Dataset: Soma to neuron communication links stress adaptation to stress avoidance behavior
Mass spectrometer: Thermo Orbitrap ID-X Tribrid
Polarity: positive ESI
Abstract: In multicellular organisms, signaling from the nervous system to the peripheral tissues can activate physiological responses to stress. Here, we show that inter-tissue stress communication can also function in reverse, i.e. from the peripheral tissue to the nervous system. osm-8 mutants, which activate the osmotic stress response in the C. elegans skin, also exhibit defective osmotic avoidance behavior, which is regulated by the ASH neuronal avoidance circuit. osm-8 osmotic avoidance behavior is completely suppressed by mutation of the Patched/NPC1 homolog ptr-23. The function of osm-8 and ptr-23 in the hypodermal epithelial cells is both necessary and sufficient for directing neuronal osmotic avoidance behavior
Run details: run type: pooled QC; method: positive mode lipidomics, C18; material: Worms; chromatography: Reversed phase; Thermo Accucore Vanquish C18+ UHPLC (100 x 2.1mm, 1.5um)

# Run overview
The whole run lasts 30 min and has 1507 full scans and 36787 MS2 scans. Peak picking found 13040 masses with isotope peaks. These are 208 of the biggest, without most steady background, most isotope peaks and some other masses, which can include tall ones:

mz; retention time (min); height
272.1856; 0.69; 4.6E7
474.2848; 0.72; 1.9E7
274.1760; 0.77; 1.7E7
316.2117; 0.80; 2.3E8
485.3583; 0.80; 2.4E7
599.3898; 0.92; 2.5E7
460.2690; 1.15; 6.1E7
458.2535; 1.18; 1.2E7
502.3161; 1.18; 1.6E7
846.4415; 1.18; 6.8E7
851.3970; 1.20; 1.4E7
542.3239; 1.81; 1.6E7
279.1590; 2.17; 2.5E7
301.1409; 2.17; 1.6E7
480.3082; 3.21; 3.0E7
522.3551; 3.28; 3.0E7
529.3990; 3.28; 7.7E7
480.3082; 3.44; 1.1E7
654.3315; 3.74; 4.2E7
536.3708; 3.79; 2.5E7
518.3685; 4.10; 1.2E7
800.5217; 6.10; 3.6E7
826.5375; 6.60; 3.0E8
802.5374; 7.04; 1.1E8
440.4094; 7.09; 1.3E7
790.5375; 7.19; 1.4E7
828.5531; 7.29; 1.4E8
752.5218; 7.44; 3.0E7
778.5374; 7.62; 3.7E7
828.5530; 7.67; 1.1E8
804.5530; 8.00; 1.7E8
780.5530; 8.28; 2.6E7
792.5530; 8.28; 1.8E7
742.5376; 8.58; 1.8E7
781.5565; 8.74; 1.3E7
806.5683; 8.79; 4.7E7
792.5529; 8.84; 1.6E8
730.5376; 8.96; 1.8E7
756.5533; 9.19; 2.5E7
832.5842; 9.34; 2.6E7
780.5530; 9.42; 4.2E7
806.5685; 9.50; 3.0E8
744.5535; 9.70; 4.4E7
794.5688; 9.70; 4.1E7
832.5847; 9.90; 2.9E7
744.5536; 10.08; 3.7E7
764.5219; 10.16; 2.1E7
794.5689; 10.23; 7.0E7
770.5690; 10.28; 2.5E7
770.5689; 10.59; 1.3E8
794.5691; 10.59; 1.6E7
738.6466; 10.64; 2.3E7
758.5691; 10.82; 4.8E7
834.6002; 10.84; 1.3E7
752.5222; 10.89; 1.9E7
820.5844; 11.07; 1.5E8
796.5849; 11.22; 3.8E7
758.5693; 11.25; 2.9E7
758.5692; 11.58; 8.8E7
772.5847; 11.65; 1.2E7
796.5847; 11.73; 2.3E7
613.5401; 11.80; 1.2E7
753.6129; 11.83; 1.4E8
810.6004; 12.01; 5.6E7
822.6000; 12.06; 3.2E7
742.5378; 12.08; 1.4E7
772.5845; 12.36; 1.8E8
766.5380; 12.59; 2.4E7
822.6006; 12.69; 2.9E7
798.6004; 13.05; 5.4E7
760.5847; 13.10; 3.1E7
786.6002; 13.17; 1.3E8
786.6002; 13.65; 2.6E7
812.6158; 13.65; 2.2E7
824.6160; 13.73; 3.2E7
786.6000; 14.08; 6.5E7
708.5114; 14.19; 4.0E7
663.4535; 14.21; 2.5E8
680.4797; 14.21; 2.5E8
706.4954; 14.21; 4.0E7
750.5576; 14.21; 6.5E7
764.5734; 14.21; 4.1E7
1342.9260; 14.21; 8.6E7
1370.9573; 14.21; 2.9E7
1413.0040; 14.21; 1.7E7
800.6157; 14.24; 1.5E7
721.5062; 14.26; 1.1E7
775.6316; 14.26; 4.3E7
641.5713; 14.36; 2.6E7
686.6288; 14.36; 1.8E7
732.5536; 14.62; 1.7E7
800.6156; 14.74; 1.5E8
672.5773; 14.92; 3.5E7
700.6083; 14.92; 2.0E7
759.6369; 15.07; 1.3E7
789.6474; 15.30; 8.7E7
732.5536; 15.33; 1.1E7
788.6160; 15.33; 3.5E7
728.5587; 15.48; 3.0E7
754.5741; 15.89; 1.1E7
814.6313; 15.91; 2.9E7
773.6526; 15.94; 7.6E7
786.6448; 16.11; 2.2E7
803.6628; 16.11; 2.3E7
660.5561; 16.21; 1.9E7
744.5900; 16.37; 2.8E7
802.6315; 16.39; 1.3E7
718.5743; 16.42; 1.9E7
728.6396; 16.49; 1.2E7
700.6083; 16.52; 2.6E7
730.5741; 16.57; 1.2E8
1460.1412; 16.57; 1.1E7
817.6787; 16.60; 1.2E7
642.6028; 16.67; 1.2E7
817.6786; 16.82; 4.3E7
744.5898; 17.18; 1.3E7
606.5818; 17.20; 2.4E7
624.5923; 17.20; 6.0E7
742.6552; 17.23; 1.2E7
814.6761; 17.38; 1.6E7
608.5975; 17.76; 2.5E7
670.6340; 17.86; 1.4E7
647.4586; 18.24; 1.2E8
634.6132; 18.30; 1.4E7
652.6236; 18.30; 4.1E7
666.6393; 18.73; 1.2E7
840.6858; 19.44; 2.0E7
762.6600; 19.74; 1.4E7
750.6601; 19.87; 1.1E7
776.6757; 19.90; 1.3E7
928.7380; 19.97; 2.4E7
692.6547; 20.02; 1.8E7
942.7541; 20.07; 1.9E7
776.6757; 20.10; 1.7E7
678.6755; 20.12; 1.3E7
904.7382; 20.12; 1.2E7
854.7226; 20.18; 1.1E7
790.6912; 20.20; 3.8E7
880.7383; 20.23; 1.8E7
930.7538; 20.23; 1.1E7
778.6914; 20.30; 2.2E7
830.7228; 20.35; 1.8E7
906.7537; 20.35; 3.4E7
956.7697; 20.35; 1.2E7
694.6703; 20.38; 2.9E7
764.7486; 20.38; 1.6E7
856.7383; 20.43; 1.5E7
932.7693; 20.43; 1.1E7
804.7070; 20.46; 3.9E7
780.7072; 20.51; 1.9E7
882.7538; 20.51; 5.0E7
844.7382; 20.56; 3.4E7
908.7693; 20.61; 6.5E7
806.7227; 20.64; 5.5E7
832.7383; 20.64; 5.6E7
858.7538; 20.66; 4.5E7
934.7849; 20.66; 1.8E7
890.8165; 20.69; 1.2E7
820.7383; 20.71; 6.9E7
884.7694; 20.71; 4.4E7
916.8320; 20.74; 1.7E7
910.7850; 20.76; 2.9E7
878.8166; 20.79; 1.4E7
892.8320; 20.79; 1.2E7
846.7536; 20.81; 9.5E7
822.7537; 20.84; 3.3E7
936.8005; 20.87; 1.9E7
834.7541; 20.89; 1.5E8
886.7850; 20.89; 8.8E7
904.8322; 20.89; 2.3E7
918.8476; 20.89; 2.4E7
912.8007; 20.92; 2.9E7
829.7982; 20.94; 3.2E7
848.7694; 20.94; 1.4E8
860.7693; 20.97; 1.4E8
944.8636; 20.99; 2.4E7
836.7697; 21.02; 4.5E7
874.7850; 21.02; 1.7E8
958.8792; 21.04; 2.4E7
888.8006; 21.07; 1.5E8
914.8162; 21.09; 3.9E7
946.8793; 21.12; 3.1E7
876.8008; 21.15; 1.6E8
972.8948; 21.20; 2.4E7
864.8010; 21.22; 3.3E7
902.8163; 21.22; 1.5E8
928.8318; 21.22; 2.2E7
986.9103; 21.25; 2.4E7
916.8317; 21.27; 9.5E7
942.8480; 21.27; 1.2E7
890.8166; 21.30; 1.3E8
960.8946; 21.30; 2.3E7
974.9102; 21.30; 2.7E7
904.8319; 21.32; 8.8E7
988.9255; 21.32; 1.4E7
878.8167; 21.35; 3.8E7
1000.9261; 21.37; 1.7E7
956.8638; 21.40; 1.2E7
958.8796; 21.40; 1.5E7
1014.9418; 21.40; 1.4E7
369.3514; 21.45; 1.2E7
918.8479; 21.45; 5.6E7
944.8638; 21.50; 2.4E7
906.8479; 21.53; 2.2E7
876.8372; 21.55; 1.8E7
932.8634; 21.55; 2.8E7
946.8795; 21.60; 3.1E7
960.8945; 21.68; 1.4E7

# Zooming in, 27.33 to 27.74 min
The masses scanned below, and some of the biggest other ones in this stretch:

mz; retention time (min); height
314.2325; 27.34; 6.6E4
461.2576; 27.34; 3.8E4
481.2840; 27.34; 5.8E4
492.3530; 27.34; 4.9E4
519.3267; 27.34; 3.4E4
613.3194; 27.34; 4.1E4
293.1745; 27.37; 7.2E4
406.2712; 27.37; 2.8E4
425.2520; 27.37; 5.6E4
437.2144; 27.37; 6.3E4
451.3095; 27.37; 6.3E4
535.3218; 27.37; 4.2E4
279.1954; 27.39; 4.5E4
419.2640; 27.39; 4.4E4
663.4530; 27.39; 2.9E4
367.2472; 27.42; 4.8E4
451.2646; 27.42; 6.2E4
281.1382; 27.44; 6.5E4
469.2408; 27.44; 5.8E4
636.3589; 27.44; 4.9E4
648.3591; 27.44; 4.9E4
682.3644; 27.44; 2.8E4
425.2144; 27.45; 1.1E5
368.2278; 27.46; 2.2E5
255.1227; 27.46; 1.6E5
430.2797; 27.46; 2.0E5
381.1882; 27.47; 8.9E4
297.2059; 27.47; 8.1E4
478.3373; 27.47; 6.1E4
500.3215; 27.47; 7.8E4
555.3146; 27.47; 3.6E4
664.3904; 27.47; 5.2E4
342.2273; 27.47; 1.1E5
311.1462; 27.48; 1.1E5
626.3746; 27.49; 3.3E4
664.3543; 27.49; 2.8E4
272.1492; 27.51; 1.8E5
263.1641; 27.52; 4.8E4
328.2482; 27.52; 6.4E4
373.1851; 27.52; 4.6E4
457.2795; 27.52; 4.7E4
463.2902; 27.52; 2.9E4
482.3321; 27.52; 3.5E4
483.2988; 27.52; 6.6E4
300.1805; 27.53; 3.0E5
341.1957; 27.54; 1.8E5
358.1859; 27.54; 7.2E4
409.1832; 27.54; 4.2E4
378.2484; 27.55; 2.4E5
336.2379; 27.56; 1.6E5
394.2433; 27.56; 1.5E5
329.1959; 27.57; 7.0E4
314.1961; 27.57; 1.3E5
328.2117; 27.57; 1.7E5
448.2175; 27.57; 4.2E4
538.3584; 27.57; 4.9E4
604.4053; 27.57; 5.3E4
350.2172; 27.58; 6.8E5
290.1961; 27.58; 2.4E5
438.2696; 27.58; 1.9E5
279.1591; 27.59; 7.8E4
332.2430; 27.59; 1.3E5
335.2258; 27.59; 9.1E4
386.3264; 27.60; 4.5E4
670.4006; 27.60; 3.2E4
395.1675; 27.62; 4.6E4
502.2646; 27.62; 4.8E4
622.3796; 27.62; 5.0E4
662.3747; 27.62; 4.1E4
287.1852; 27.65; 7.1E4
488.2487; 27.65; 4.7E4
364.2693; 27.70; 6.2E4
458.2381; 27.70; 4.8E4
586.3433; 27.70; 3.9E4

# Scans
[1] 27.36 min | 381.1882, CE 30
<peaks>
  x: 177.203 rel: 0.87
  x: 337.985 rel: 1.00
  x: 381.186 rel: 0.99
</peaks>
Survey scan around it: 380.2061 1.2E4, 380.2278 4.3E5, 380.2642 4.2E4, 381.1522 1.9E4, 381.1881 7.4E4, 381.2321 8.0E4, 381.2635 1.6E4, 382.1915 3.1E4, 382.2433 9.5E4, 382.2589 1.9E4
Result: Ion formula probably C18H30NaO7+. This ion alone may not settle the call. Some main peaks are unassigned, so the spectrum may be mixed. The spectrum may be mixed.

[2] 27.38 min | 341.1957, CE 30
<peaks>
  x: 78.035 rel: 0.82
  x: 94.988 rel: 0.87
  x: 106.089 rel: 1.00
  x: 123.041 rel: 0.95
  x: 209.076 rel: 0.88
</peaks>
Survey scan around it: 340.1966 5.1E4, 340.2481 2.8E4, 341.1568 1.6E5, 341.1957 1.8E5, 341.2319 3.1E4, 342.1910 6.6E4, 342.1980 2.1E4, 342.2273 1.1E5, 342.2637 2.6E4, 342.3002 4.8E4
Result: Ion formula probably C18H29O6+. This ion alone may not settle the call. Some main peaks are unassigned, so the spectrum may be mixed. The spectrum may be mixed.

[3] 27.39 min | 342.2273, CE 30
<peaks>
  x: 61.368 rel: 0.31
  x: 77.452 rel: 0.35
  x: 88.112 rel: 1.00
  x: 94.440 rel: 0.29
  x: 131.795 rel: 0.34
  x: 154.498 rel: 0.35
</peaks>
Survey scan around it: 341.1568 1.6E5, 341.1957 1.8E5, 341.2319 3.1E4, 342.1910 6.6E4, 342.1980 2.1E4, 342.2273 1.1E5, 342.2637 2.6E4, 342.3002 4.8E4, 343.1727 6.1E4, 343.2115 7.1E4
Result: Ion formula probably C18H32NO5+. This ion alone may not settle the call. Some main peaks are unassigned, so the spectrum may be mixed. The spectrum may be mixed.

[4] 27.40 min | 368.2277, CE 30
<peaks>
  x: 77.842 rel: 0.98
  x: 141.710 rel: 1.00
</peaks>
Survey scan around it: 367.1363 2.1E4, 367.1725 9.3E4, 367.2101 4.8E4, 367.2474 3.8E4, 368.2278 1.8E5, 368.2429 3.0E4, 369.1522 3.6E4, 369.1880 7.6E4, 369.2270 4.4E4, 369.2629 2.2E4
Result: Ion formula probably C16H34NO8+. This ion alone may not settle the call. Some main peaks are unassigned, so the spectrum may be mixed.

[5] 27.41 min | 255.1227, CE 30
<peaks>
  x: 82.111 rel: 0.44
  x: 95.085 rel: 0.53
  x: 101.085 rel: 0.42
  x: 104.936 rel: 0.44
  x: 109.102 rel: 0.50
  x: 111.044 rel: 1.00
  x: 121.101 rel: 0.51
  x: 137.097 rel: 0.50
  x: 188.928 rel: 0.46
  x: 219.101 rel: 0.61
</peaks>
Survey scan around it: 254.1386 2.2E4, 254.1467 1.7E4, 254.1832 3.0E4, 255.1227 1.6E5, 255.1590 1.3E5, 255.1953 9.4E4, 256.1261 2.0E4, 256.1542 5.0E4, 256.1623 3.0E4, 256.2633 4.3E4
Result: Losses from the precursor: 2 H2O to 219.101. Peaks explained: 219.101 C13H15O3+, 111.044 C6H7O2+. Ion formula probably C13H19O5+. The spectrum may be mixed.
Chance of each structure for C13H18O5 [M+H]+: 9,13-dioxaspiro[5.9]pentadecane-8,11,14-trione, O=C1COC(=O)CC2(CCCCC2)CC(=O)OC1, p=0.10 | other, p=0.90

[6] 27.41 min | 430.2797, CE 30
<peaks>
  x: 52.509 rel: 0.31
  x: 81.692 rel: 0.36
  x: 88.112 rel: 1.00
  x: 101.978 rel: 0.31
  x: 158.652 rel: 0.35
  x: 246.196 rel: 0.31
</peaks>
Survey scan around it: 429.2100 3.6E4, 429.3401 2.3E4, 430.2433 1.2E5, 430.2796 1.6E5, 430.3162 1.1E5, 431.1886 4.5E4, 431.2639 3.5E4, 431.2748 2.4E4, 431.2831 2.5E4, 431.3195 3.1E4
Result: Ion formula probably C22H40NO7+. A better scan would help confirm this. Some main peaks are unassigned, so the spectrum may be mixed. The spectrum may be mixed.

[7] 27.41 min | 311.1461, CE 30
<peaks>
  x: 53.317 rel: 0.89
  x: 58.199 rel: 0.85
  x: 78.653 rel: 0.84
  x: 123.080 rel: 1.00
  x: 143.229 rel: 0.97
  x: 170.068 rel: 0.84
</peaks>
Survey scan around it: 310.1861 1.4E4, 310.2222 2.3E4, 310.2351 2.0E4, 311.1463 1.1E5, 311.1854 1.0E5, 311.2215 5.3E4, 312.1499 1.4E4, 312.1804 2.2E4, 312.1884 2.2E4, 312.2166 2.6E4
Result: Ion formula probably C14H24NaO6+. This ion alone may not settle the call. Some main peaks are unassigned, so the spectrum may be mixed. The spectrum may be mixed.

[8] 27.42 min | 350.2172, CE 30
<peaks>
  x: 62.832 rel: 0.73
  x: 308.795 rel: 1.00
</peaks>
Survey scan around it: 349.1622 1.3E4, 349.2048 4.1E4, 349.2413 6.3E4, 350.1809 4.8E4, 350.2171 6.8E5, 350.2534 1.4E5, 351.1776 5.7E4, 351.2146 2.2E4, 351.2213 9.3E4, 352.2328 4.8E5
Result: Ion formula probably C16H32NO7+. A better scan would help confirm this. Some main peaks are unassigned, so the spectrum may be mixed.

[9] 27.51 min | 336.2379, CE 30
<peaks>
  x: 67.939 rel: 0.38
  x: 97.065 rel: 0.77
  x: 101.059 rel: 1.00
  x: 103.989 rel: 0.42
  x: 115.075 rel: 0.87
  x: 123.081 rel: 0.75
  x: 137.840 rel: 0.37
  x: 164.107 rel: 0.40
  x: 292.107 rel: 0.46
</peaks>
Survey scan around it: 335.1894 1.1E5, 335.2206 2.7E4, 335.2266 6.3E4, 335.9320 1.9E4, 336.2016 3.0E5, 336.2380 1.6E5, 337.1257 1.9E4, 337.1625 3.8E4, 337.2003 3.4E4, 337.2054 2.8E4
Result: Ion formula probably C16H34NO6+. The spectrum may be mixed.

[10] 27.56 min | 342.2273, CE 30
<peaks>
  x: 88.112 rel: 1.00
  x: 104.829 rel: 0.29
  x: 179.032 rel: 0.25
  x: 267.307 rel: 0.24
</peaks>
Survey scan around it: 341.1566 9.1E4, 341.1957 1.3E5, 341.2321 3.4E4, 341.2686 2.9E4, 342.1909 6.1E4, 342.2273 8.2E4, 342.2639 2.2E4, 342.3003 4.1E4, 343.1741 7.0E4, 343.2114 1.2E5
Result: Ion formula probably C18H32NO5+. This ion alone may not settle the call. The spectrum may be mixed.

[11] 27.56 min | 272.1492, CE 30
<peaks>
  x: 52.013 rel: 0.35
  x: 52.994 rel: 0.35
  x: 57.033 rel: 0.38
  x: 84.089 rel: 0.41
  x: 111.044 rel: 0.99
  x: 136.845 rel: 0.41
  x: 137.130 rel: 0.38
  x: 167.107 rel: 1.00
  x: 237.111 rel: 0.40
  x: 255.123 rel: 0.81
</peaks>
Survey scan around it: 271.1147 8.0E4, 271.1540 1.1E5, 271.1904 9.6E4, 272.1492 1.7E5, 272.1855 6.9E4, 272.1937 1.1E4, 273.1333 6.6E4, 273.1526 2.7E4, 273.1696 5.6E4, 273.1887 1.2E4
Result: Losses from the precursor: NH3 to 255.123, H2O + NH3 to 237.111. C13H22NO5+; most likely C13H18O5 as [M+NH4]+. No structure assigned.

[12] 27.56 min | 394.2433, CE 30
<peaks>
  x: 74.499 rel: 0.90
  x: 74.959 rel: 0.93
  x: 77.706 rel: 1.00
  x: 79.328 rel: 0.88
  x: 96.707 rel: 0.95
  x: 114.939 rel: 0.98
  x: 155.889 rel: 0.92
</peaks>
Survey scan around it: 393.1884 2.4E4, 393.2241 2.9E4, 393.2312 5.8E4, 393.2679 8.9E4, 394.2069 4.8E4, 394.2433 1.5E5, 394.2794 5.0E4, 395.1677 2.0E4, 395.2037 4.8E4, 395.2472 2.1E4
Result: Ion formula probably C18H36NO8+. This ion alone may not settle the call. Some main peaks are unassigned, so the spectrum may be mixed.

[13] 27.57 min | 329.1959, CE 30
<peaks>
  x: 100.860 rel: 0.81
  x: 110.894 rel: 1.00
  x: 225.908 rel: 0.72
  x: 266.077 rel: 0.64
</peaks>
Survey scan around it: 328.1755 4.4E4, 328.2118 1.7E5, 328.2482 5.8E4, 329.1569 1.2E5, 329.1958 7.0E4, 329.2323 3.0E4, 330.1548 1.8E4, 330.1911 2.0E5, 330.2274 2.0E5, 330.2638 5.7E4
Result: Ion formula probably C17H29O6+. This ion alone may not settle the call. Some main peaks are unassigned, so the spectrum may be mixed. The spectrum may be mixed.

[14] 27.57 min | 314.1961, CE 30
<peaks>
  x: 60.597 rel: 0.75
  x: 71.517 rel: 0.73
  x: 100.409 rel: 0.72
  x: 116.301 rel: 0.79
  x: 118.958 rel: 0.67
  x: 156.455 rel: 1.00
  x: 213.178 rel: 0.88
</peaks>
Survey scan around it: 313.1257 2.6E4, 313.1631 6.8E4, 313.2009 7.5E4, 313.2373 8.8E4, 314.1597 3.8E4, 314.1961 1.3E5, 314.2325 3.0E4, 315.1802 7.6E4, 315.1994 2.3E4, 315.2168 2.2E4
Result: Ion formula probably C16H28NO5+. This ion alone may not settle the call. Some main peaks are unassigned, so the spectrum may be mixed.

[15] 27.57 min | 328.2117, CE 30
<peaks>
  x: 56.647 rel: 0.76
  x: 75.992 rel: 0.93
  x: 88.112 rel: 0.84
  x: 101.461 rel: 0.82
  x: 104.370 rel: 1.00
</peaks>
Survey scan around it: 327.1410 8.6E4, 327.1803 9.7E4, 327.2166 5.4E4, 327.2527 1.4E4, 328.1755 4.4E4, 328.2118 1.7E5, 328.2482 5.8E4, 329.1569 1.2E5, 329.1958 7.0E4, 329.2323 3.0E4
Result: Composition C17H30NO5+; not identified further. A better scan would help confirm this. Some main peaks are unassigned, so the spectrum may be mixed.

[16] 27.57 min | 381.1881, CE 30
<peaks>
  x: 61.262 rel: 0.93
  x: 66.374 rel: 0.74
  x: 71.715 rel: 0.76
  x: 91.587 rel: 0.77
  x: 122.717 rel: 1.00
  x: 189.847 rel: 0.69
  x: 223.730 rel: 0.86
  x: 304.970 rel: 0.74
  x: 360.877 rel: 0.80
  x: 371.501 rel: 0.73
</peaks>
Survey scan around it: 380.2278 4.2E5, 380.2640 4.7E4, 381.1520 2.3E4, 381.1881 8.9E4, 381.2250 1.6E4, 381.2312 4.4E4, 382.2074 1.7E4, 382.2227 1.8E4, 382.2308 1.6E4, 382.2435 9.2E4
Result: Ion formula probably C18H30NaO7+. This ion alone may not settle the call. Some main peaks are unassigned, so the spectrum may be mixed.

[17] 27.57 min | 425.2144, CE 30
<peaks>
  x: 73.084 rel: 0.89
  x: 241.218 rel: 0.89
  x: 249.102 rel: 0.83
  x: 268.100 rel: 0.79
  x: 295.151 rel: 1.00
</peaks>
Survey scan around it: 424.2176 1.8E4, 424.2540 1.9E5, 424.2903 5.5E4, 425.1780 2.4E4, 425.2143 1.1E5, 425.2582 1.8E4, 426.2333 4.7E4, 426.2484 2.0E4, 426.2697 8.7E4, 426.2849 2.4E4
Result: Ion formula probably C20H34NaO8+. This ion alone may not settle the call. Some main peaks are unassigned, so the spectrum may be mixed.

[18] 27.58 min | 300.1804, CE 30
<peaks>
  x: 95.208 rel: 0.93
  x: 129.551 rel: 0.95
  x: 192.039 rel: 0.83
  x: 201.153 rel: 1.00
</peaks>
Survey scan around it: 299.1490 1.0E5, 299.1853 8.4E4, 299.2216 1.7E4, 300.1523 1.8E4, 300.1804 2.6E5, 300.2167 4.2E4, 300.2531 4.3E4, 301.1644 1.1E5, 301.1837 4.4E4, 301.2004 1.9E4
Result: Ion formula probably C15H26NO5+. A better scan would help confirm this. Some main peaks are unassigned, so the spectrum may be mixed.

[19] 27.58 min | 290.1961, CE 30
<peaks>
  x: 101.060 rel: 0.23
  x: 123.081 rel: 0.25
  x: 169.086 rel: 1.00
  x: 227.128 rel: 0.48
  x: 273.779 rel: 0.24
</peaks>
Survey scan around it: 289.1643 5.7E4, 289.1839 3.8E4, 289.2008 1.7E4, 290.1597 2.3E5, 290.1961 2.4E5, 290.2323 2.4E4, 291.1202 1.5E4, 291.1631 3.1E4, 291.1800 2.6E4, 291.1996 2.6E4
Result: Ion formula probably C14H28NO5+. Some main peaks are unassigned, so the spectrum may be mixed. The spectrum may be mixed.

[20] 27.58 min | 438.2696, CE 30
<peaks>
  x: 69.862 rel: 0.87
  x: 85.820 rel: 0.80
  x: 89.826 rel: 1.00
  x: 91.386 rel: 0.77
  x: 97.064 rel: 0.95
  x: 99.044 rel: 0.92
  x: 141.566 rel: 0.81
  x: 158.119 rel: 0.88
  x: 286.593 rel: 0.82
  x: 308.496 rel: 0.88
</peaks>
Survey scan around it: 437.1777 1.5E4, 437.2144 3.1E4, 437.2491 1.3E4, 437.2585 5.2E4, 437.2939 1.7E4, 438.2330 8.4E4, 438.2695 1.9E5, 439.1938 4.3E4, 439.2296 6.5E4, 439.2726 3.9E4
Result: Ion formula probably C20H40NO9+. This ion alone may not settle the call. Some main peaks are unassigned, so the spectrum may be mixed.

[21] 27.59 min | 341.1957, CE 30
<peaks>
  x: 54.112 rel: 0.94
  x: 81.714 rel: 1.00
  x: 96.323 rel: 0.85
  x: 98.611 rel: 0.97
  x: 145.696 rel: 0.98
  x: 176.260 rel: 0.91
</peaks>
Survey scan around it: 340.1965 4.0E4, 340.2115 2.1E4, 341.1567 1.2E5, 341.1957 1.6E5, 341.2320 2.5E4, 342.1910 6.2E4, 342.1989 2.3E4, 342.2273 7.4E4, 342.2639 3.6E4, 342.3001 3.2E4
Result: Ion formula probably C18H29O6+. This ion alone may not settle the call. Some main peaks are unassigned, so the spectrum may be mixed. The spectrum may be mixed.

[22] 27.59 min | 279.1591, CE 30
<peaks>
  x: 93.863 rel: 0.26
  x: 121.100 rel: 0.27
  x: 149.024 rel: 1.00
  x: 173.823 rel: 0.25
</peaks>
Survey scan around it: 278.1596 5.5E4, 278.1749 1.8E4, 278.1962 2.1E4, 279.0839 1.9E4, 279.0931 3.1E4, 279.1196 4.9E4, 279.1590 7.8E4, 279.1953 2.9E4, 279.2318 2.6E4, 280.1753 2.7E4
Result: Assigned ions: 149.024 C8H5O3+, 121.100 C9H13+. C16H23O4+; most likely C16H22O4 as [M+H]+. No structure assigned. Likely class: Benzene and substituted derivatives. The spectrum may be mixed.
Chance of each structure for C16H22O4 [M+H]+: Dibutyl phthalate, CCCCOC(=O)c1ccccc1C(=O)OCCCC, p=0.26 | Diisobutyl phthalate, CC(C)COC(=O)c1ccccc1C(=O)OCC(C)C, p=0.04 | Octyl hydrogen phthalate, CCCCCCCCOC(=O)c1ccccc1C(=O)O, p=0.03 | other, p=0.67

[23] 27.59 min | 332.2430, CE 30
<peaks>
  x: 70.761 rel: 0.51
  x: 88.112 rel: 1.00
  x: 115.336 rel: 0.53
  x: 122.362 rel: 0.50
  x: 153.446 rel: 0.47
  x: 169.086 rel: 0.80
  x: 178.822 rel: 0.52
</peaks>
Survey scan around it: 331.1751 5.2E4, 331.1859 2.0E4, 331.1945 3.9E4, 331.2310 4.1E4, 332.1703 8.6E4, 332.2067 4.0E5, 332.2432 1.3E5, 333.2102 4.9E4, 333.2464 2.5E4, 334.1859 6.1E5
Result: Assigned product ions: 169.086 C9H13O3+, 88.112 C5H14N+. Ion formula probably C17H34NO5+. Some main peaks are unassigned, so the spectrum may be mixed. The spectrum may be mixed.

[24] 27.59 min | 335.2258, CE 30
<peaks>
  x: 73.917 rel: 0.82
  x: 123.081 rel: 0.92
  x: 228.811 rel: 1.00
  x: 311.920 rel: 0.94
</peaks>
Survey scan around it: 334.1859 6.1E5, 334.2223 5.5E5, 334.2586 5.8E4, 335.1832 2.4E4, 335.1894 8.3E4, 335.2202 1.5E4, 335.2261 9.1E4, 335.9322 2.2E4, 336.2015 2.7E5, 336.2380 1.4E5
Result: Ion formula probably C16H32NO6+. The selected precursor is its M+1 isotope peak. The spectrum may be mixed.

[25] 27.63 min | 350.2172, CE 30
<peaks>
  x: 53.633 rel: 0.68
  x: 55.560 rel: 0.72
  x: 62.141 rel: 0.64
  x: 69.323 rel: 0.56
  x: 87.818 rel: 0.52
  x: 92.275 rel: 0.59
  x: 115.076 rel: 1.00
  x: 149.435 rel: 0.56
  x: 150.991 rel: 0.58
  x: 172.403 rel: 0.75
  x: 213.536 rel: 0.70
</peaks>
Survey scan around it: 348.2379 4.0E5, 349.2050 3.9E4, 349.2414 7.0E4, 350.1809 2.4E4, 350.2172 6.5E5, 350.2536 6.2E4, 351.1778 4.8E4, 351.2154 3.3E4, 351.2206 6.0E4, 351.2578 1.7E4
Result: Composition C16H32NO7+; not identified further. A better scan would help confirm this. Some main peaks are unassigned, so the spectrum may be mixed.

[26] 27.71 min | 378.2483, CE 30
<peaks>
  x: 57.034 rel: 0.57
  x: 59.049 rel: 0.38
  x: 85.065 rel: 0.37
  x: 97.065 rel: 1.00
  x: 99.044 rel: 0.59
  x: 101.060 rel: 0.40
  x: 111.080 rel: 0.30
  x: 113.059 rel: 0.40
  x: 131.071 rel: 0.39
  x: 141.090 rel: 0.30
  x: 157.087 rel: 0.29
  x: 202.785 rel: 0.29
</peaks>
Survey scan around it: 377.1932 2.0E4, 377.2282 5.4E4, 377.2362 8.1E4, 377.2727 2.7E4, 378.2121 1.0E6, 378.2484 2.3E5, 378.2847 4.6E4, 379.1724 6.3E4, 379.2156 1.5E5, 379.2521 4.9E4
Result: C18H36NO7+; most likely C18H32O7 as [M+NH4]+. No structure assigned. The spectrum may be mixed.

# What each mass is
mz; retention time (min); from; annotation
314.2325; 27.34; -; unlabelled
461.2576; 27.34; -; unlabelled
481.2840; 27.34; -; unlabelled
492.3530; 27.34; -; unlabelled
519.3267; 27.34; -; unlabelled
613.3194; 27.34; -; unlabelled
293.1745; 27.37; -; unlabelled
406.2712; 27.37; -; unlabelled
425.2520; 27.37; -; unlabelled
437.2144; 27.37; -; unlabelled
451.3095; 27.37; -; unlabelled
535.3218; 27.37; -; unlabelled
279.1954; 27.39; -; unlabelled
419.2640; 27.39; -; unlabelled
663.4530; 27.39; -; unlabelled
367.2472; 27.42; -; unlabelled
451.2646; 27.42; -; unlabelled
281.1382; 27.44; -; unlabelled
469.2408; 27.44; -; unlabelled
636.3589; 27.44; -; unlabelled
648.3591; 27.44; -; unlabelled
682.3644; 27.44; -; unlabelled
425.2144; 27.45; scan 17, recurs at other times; tentatively C20H34NaO8+ (the spectrum may be mixed) (perhaps background, or a peak's tail)
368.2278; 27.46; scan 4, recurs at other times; tentatively C16H34NO8+ (the spectrum may be mixed) (perhaps background, or a peak's tail)
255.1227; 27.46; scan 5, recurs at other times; tentatively C13H19O5+ (the spectrum may be mixed) (perhaps background, or a peak's tail)
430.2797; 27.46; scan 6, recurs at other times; tentatively C22H40NO7+ (the spectrum may be mixed) (perhaps background, or a peak's tail)
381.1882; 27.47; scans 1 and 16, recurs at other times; tentatively C18H30NaO7+ (the spectrum may be mixed) (perhaps background, or a peak's tail)
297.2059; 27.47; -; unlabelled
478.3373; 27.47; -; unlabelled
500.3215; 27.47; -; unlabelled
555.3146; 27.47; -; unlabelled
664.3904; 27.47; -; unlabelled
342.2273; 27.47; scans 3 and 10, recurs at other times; tentatively C18H32NO5+ (the spectrum may be mixed) (perhaps background, or a peak's tail)
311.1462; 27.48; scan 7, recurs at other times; tentatively C14H24NaO6+ (the spectrum may be mixed) (perhaps background, or a peak's tail)
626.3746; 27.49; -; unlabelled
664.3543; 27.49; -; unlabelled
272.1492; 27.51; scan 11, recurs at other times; probably C13H18O5 [M+NH4]+ (perhaps background, or a peak's tail)
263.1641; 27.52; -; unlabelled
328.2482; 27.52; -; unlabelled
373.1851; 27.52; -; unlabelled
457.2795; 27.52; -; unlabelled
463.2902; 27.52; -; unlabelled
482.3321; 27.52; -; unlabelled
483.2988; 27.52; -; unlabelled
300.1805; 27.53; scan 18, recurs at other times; tentatively C15H26NO5+ (the spectrum may be mixed) (perhaps background, or a peak's tail)
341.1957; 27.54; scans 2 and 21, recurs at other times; tentatively C18H29O6+ (the spectrum may be mixed) (perhaps background, or a peak's tail)
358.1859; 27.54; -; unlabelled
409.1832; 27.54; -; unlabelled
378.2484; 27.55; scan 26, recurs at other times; probably C18H32O7 [M+NH4]+ (the spectrum may be mixed) (perhaps background, or a peak's tail)
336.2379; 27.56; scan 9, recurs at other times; tentatively C16H34NO6+ (the spectrum may be mixed) (perhaps background, or a peak's tail)
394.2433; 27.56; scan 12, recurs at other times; tentatively C18H36NO8+ (the spectrum may be mixed) (perhaps background, or a peak's tail)
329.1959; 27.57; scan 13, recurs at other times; tentatively C17H29O6+ (the spectrum may be mixed) (perhaps background, or a peak's tail)
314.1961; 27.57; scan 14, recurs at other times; tentatively C16H28NO5+ (the spectrum may be mixed) (perhaps background, or a peak's tail)
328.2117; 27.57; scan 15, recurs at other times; probably C17H30NO5+ (the spectrum may be mixed) (perhaps background, or a peak's tail)
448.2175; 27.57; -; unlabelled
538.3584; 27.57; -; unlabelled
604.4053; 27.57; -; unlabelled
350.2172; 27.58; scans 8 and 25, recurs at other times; tentatively C16H32NO7+ (the spectrum may be mixed) (perhaps background, or a peak's tail)
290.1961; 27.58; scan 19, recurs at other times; tentatively C14H28NO5+ (the spectrum may be mixed) (perhaps background, or a peak's tail)
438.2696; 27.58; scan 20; tentatively C20H40NO9+ (the spectrum may be mixed)
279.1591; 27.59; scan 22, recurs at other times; probably C16H22O4 [M+H]+ (the spectrum may be mixed) (perhaps background, or a peak's tail)
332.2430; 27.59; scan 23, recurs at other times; tentatively C17H34NO5+ (the spectrum may be mixed) (perhaps background, or a peak's tail)
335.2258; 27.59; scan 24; perhaps an isotope peak of C16H32NO6+
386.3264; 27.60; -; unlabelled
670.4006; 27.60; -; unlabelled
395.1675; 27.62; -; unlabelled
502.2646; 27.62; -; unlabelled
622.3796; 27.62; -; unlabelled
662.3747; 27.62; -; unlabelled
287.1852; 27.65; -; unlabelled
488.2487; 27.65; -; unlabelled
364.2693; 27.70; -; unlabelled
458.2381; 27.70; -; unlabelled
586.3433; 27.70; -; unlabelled